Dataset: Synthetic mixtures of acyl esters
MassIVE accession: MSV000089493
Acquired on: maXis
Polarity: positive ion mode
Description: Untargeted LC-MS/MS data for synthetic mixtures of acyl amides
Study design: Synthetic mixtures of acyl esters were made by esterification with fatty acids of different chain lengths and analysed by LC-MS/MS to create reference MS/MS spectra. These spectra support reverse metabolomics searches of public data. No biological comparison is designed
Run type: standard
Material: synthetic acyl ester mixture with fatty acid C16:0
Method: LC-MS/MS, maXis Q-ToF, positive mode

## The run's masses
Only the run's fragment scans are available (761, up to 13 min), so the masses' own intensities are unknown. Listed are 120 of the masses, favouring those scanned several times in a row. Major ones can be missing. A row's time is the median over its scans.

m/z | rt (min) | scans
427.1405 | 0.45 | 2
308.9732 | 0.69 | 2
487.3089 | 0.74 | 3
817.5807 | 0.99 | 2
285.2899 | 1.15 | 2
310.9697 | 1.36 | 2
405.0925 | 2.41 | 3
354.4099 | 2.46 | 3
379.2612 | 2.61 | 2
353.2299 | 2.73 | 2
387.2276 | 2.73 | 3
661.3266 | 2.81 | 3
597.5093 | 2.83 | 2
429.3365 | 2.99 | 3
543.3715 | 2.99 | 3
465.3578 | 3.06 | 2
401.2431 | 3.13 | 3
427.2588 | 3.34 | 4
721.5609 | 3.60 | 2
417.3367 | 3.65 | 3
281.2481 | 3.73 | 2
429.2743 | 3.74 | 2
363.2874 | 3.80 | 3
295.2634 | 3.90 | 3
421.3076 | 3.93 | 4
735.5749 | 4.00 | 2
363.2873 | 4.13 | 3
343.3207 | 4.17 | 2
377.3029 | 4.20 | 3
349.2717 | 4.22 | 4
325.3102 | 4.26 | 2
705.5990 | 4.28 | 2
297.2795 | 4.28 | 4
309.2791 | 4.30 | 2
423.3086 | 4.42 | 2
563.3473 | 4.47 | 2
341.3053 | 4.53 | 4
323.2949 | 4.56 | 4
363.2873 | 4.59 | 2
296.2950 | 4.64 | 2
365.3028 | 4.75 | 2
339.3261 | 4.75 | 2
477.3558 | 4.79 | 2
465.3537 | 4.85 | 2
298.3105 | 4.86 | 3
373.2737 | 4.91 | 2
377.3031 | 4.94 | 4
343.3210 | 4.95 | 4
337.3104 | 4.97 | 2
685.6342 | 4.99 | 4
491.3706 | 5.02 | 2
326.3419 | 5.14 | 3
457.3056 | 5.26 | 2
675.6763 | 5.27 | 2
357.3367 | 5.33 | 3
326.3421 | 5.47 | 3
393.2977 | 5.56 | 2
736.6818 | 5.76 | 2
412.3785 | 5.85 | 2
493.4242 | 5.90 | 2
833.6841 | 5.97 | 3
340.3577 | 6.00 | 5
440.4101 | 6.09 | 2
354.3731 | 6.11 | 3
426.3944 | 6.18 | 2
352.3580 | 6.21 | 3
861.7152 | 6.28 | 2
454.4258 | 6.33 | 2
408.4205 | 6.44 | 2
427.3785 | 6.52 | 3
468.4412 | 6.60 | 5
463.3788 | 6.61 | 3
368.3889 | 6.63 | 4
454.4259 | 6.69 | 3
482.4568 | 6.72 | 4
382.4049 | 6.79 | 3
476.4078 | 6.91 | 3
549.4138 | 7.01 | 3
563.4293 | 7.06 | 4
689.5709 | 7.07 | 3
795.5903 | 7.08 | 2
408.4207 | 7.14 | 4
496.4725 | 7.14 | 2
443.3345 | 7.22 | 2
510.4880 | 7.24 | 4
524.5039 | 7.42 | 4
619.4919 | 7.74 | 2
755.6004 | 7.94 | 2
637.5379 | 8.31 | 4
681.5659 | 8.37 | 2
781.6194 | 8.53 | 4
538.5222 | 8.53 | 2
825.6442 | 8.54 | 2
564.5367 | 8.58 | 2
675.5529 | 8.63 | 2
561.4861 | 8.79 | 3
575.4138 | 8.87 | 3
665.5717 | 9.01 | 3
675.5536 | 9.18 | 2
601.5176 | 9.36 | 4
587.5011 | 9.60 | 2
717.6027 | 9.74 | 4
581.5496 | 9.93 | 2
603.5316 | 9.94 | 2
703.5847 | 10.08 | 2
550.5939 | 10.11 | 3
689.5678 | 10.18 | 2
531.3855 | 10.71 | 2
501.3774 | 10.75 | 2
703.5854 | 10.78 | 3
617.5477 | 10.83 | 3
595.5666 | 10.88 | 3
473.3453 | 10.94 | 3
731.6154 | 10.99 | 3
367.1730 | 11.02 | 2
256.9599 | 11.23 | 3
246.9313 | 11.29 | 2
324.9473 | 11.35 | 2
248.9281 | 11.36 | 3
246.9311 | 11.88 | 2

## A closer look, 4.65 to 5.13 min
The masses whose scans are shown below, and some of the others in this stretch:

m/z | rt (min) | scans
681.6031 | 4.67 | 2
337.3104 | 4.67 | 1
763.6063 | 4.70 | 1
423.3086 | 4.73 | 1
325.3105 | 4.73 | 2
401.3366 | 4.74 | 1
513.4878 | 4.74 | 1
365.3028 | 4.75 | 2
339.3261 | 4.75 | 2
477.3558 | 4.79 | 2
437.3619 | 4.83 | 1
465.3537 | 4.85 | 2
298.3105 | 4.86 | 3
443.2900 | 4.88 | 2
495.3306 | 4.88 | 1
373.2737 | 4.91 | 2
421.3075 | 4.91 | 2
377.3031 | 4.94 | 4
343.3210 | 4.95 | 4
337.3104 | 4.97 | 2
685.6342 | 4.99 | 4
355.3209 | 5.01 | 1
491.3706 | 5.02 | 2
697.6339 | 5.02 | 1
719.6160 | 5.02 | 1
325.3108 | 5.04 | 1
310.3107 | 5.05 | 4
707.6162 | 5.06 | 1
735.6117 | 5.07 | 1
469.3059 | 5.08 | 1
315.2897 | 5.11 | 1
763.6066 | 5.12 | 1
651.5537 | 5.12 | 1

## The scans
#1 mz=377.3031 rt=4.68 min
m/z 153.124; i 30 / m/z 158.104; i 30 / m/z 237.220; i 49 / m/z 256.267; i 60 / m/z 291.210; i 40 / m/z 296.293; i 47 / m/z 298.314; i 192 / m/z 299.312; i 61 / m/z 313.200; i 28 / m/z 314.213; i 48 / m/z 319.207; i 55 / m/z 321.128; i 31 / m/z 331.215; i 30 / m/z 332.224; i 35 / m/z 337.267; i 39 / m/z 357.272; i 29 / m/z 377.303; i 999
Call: Best ion formula, uncertain: C22H42NaO3+. This ion alone may not settle the call.

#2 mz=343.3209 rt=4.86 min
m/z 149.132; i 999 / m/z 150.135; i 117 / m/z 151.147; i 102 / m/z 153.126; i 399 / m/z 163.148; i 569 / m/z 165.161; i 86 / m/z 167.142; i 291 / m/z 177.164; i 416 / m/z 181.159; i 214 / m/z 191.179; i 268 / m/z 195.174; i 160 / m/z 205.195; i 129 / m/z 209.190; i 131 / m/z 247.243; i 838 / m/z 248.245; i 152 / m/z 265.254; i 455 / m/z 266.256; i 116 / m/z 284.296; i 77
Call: Likely formula C21H42O3 ([M+H]+, ion C21H43O3+). Class: Fatty Acyls.
Peaks:
m/z 149.132 C11H17+
m/z 151.147 C11H19+
m/z 153.126 C10H17O+
m/z 163.148 C12H19+
m/z 167.142 C11H19O+
m/z 177.164 C13H21+
m/z 181.159 C12H21O+
m/z 247.243 C18H31+

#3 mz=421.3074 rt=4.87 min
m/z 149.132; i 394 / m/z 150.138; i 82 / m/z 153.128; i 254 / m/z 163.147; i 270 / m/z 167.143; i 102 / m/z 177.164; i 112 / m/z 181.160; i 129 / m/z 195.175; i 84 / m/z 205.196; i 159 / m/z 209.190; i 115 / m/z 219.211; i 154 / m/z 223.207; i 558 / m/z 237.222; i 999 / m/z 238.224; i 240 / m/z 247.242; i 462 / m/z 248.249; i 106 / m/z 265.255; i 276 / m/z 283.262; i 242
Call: Small ions: 167.143 C11H19O+, 153.128 C10H17O+, 149.132 C11H17+.

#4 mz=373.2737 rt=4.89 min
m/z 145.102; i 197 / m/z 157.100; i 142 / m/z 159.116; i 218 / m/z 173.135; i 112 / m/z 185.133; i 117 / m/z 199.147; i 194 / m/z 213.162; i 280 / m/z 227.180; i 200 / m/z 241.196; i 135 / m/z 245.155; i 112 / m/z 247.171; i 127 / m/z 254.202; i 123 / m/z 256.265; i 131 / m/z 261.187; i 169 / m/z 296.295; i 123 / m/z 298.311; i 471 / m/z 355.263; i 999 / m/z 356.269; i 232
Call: Ion formula C24H37O3+; adduct and structure open.

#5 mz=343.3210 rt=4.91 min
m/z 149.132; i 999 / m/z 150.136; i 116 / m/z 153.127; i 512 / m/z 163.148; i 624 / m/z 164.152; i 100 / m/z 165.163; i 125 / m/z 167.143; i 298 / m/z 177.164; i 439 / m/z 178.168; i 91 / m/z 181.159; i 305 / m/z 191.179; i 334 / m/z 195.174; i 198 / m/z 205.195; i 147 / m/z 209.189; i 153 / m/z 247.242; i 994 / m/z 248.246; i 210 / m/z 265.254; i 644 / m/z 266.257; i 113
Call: Likely formula C21H42O3 ([M+H]+, ion C21H43O3+).
Peaks:
m/z 149.132 C11H17+
m/z 153.127 C10H17O+
m/z 163.148 C12H19+
m/z 165.163 C12H21+
m/z 167.143 C11H19O+
m/z 177.164 C13H21+
m/z 181.159 C12H21O+
m/z 247.242 C18H31+

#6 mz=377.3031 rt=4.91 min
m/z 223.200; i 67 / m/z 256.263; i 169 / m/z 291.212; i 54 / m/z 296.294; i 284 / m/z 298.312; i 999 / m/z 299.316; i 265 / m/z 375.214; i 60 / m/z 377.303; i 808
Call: Ion formula C22H42NaO3+; adduct and structure open. This ion alone may not settle the call. Some main peaks are unassigned, so the spectrum may be mixed.

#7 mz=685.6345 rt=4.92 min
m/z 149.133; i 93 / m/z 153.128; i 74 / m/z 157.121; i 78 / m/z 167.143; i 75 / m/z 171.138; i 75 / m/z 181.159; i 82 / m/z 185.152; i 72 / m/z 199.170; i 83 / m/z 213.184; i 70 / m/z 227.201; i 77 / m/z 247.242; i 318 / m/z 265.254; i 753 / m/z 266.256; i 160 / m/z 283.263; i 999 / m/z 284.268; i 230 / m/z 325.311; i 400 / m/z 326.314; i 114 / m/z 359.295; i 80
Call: Appears at about the same time as scan 2, and together they fit one molecule, C21H42O3, as [M+H]+ there and [2M+H]+ here. So this ion is probably C42H85O6+.

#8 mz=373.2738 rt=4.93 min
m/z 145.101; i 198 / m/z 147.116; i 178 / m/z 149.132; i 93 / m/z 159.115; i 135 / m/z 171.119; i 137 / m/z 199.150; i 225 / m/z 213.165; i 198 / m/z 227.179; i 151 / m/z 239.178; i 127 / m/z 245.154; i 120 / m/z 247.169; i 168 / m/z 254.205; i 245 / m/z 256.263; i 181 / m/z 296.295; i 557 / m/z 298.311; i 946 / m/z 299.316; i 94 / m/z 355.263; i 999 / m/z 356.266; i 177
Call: Ion formula C24H37O3+; adduct and structure open.

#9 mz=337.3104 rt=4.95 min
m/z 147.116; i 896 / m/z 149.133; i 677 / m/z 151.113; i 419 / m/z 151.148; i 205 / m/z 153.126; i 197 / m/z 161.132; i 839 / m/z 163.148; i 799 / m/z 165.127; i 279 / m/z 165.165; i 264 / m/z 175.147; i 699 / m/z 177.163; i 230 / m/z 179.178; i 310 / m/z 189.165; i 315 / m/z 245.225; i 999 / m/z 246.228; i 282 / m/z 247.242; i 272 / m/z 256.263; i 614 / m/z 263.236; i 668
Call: Likely formula C22H40O2 ([M+H]+, ion C22H41O2+). Class: Fatty Acyls.
Peaks:
m/z 147.116 C11H15+
m/z 149.133 C11H17+
m/z 151.148 C11H19+
m/z 153.126 C10H17O+
m/z 161.132 C12H17+
m/z 163.148 C12H19+
m/z 165.127 C11H17O+
m/z 175.147 C13H19+
m/z 177.163 C13H21+
m/z 179.178 C13H23+
m/z 247.242 C18H31+
m/z 263.236 C18H31O+

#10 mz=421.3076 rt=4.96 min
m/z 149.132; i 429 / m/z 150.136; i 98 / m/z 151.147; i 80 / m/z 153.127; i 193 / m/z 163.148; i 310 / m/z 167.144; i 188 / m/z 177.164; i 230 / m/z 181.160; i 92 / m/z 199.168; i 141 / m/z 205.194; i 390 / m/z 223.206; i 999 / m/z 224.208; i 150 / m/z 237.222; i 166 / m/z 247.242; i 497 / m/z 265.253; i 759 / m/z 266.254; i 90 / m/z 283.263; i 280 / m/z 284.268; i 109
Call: Small ions: 163.148 C12H19+, 153.127 C10H17O+. Candidate ion formulas, none certain: C24H41N2O4+, score 0.12.

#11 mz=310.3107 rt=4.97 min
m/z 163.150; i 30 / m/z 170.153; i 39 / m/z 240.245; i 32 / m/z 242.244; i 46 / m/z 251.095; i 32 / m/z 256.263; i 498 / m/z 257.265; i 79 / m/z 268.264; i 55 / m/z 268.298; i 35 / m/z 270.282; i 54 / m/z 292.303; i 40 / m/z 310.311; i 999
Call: Ion formula C20H40NO+; adduct and structure open. Class: Fatty Acyls.
Candidates for C20H39NO [M+H]+, with the chance of each:
N-cyclobutylhexadecanamide, CCCCCCCCCCCCCCCC(=O)NC1CCC1 (0.12)
something else (0.88)
Peaks:
m/z 256.263 C16H34NO+
m/z 310.311 precursor

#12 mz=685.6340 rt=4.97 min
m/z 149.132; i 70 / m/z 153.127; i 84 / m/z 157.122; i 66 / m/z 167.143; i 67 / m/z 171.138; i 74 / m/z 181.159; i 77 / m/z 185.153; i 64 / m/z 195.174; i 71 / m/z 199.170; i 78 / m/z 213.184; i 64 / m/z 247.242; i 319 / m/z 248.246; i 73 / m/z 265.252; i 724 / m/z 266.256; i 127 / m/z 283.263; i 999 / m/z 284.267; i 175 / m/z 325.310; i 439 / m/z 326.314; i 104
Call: Appears at about the same time as scan 2, and the two masses fit one molecule, C21H42O3, as [M+H]+ there and [2M+H]+ here. The ion is then C42H85O6+.
Peaks:
m/z 149.132 C11H17+
m/z 153.127 C10H17O+
m/z 157.122 C9H17O2+
m/z 167.143 C11H19O+
m/z 171.138 C10H19O2+
m/z 181.159 C12H21O+
m/z 185.153 C11H21O2+
m/z 195.174 C13H23O+
m/z 199.170 C12H23O2+
m/z 213.184 C13H25O2+
m/z 247.242 C18H31+
m/z 265.252 C18H33O+
m/z 283.263 C18H35O2+
m/z 325.310 C21H41O2+

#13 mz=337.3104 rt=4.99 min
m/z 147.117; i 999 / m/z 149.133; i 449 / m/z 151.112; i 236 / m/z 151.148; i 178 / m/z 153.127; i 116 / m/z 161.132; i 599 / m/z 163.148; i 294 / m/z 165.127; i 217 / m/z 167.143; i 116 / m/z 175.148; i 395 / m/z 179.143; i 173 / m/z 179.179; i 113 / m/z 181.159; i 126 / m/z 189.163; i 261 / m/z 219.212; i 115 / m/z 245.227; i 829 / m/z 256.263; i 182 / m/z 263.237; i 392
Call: Likely formula C22H40O2 ([M+H]+, ion C22H41O2+).
Peaks:
m/z 147.117 C11H15+
m/z 149.133 C11H17+
m/z 151.112 C10H15O+
m/z 151.148 C11H19+
m/z 153.127 C10H17O+
m/z 161.132 C12H17+
m/z 163.148 C12H19+
m/z 165.127 C11H17O+
m/z 167.143 C11H19O+
m/z 175.148 C13H19+
m/z 179.143 C12H19O+
m/z 179.179 C13H23+
m/z 181.159 C12H21O+
m/z 263.237 C18H31O+

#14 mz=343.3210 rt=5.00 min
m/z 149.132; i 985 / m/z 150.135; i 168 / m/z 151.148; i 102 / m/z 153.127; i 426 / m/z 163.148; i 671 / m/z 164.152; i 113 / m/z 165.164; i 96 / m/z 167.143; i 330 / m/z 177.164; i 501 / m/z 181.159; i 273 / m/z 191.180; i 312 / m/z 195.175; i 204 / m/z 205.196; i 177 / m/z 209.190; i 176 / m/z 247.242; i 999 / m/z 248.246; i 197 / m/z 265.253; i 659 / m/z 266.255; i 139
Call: Likely formula C21H42O3 ([M+H]+, ion C21H43O3+).
Peaks:
m/z 149.132 C11H17+
m/z 151.148 C11H19+
m/z 153.127 C10H17O+
m/z 163.148 C12H19+
m/z 165.164 C12H21+
m/z 167.143 C11H19O+
m/z 177.164 C13H21+
m/z 181.159 C12H21O+
m/z 247.242 C18H31+
m/z 265.253 C18H33O+

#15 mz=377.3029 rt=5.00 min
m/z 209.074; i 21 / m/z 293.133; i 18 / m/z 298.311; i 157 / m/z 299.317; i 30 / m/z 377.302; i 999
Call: Ion formula C22H42NaO3+; adduct and structure open. This ion alone may not settle the call.

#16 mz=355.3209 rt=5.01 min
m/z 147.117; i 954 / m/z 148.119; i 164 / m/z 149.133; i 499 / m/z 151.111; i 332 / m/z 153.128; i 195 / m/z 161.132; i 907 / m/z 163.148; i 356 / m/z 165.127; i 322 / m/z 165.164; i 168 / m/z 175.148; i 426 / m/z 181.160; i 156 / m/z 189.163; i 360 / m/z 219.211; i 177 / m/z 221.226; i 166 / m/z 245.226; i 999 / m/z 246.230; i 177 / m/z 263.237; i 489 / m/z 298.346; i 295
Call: Likely formula C22H42O3 ([M+H]+, ion C22H43O3+). Class: Fatty Acyls.
Peaks:
m/z 147.117 C11H15+
m/z 149.133 C11H17+
m/z 151.111 C10H15O+
m/z 153.128 C10H17O+
m/z 161.132 C12H17+
m/z 163.148 C12H19+
m/z 165.127 C11H17O+
m/z 165.164 C12H21+
m/z 175.148 C13H19+
m/z 189.163 C14H21+
m/z 221.226 C16H29+

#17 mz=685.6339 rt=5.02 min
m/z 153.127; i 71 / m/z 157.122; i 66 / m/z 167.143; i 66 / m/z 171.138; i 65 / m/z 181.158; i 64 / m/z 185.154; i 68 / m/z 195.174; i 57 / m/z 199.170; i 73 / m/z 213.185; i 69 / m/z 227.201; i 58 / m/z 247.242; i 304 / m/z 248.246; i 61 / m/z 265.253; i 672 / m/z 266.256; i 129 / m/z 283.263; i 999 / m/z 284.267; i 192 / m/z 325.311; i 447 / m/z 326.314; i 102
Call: Appears at about the same time as scan 2, and together they fit one molecule, C21H42O3, as [M+H]+ there and [2M+H]+ here. So this ion is probably C42H85O6+.
Peaks:
m/z 153.127 C10H17O+
m/z 157.122 C9H17O2+
m/z 167.143 C11H19O+
m/z 171.138 C10H19O2+
m/z 181.158 C12H21O+
m/z 185.154 C11H21O2+
m/z 195.174 C13H23O+
m/z 199.170 C12H23O2+
m/z 213.185 C13H25O2+
m/z 227.201 C14H27O2+
m/z 247.242 C18H31+
m/z 265.253 C18H33O+
m/z 283.263 C18H35O2+
m/z 325.311 C21H41O2+

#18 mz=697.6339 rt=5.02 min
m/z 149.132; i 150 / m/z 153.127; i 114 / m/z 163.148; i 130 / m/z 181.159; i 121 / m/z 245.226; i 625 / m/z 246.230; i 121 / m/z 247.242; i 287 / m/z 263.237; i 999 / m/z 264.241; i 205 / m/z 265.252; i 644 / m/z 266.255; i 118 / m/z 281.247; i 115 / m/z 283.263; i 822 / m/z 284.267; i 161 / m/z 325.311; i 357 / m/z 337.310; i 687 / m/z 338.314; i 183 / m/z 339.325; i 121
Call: Candidate ion formulas, none certain: C43H85O6+, score 0.76. Top candidate: [M+H]+ of C43H84O6. Assuming C43H85O6+: fragments: 339.325 C22H43O2+, 337.310 C22H41O2+, 283.263 C18H35O2+, 281.247 C18H33O2+, 265.252 C18H33O+, 263.237 C18H31O+, 247.242 C18H31+, 245.226 C18H29+, 181.159 C12H21O+, 163.148 C12H19+, 153.127 C10H17O+, 149.132 C11H17+.

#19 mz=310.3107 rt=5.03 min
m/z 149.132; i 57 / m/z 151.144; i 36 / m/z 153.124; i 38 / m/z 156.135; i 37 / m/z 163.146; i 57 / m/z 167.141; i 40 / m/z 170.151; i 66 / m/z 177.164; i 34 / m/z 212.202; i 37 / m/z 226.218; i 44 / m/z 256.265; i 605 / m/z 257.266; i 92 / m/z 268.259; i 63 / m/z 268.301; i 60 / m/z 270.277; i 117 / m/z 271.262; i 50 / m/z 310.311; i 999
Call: Ion formula C20H40NO+; adduct and structure open. This scan alone may not settle the call.

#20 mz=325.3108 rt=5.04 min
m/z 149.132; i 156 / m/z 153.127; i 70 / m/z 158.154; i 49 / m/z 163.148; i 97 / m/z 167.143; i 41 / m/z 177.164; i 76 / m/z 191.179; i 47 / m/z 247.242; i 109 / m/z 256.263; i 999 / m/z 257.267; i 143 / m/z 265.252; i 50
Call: Ion formula C21H41O2+; adduct and structure open. This scan alone may not settle the call. Some main peaks are unassigned, so the spectrum may be mixed.

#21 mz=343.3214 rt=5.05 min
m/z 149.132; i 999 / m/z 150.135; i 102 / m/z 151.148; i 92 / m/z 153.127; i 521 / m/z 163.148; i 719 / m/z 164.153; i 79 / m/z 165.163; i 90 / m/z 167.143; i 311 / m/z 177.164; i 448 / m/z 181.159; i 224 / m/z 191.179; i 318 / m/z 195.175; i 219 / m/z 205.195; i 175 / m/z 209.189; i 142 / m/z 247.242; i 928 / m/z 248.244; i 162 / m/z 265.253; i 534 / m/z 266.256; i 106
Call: Likely formula C21H42O3 ([M+H]+, ion C21H43O3+).
Peaks:
m/z 149.132 C11H17+
m/z 151.148 C11H19+
m/z 153.127 C10H17O+
m/z 163.148 C12H19+
m/z 165.163 C12H21+
m/z 167.143 C11H19O+
m/z 177.164 C13H21+
m/z 181.159 C12H21O+
m/z 247.242 C18H31+

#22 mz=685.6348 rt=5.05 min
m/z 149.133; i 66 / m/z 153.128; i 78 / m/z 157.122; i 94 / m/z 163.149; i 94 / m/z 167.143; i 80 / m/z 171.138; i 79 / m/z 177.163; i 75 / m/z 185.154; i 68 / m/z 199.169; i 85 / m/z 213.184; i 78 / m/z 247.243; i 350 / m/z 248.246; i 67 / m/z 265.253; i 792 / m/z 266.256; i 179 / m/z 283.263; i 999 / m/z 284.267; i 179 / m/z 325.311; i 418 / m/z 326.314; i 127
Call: Appears at about the same time as scan 2, and together they fit one molecule, C21H42O3, as [M+H]+ there and [2M+H]+ here. The ion is then C42H85O6+.
Peaks:
m/z 149.133 C11H17+
m/z 153.128 C10H17O+
m/z 157.122 C9H17O2+
m/z 167.143 C11H19O+
m/z 171.138 C10H19O2+
m/z 177.163 C13H21+
m/z 185.154 C11H21O2+
m/z 199.169 C12H23O2+
m/z 265.253 C18H33O+
m/z 283.263 C18H35O2+
m/z 325.311 C21H41O2+

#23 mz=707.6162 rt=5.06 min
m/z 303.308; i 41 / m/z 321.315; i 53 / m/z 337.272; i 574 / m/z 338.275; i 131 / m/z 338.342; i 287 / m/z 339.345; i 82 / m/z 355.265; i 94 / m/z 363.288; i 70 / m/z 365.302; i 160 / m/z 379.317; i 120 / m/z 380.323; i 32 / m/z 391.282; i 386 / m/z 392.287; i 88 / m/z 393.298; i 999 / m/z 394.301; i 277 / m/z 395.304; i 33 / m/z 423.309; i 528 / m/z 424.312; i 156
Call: Best ion formula, uncertain: C42H84NaO6+. This ion alone may not settle the call.
Peaks:
m/z 321.315 C22H41O+
m/z 337.272 C21H37O3+
m/z 363.288 C23H39O3+
m/z 365.302 C21H42NaO3+
m/z 379.317 C22H44NaO3+
m/z 393.298 C22H42NaO4+
m/z 423.309 C23H44NaO5+

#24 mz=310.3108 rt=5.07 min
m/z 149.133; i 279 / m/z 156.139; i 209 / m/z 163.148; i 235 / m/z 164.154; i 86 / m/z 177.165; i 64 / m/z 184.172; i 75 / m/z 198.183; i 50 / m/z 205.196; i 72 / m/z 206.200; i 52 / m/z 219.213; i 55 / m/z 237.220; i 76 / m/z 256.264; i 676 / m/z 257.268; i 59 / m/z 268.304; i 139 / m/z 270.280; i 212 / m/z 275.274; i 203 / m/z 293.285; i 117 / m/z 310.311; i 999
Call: Ion formula C20H40NO+; adduct and structure open.
Peaks:
m/z 149.133 C11H17+
m/z 163.148 C12H19+
m/z 237.220 C16H29O+
m/z 256.264 C16H34NO+
m/z 270.280 C17H36NO+
m/z 310.311 precursor

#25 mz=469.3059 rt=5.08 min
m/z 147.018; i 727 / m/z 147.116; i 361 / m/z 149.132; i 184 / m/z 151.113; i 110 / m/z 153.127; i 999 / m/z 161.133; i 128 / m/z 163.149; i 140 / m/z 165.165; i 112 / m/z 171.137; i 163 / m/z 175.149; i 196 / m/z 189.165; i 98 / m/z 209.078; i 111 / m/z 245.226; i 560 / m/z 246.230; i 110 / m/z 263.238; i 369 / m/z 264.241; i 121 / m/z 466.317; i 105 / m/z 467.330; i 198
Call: Best ion formula, uncertain: C28H41N2O4+.
Peaks:
m/z 149.132 C11H17+
m/z 153.127 C10H17O+
m/z 161.133 C12H17+
m/z 171.137 C10H19O2+
m/z 245.226 C18H29+

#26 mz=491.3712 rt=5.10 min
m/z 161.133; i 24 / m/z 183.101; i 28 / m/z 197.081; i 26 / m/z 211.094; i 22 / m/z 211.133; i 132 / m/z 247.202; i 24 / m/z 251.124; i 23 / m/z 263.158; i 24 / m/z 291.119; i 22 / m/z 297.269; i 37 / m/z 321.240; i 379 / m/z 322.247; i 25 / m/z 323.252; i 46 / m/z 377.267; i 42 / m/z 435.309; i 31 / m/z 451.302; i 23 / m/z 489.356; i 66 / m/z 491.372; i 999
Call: Candidate ion formulas, none certain: C28H52NaO5+, score 0.10.

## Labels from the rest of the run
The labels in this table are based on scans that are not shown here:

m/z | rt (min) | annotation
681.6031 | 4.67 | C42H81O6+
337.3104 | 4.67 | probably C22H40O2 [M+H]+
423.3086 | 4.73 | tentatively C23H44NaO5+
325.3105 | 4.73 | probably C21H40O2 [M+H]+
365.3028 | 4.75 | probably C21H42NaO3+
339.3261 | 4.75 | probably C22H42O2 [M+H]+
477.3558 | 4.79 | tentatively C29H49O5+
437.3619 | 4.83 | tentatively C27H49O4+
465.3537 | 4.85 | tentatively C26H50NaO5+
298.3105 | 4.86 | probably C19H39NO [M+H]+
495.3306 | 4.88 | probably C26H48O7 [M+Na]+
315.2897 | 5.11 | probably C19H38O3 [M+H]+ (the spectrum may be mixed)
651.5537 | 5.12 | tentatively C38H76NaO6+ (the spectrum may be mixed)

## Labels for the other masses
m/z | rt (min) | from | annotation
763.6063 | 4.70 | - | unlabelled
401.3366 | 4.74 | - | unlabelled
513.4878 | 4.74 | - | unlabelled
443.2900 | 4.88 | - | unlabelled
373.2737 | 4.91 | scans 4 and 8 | probably C24H37O3+
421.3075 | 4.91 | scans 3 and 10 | unlabelled
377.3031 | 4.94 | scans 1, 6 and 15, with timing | probably [M+Na]+ of the molecule that gives 355.3209 (C22H42O3)
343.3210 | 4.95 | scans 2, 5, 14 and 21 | probably C21H42O3 [M+H]+
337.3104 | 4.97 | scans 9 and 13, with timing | probably [M+H-H2O]+ of the molecule that gives 355.3209 (C22H42O3)
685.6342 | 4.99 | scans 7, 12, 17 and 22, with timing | probably [2M+H]+ of the molecule that gives 343.3210 (C21H42O3)
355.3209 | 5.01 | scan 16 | probably C22H42O3 [M+H]+
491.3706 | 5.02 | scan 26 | unlabelled
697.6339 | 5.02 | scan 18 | unlabelled
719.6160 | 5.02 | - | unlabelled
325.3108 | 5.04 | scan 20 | probably C21H41O2+ (the spectrum may be mixed)
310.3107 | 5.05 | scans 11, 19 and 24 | C20H40NO+
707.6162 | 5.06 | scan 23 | tentatively C42H84NaO6+
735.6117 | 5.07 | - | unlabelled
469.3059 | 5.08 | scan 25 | tentatively C28H41N2O4+
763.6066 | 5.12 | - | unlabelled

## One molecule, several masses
- At 4.95 min, 2 masses probably come from one molecule, C21H42O3: 343.3210 [M+H]+ and 685.6342 [2M+H]+.
- At 5.01 min, 3 masses probably come from one molecule, C22H42O3: 355.3209 [M+H]+, 377.3031 [M+Na]+ and 337.3104 [M+H-H2O]+.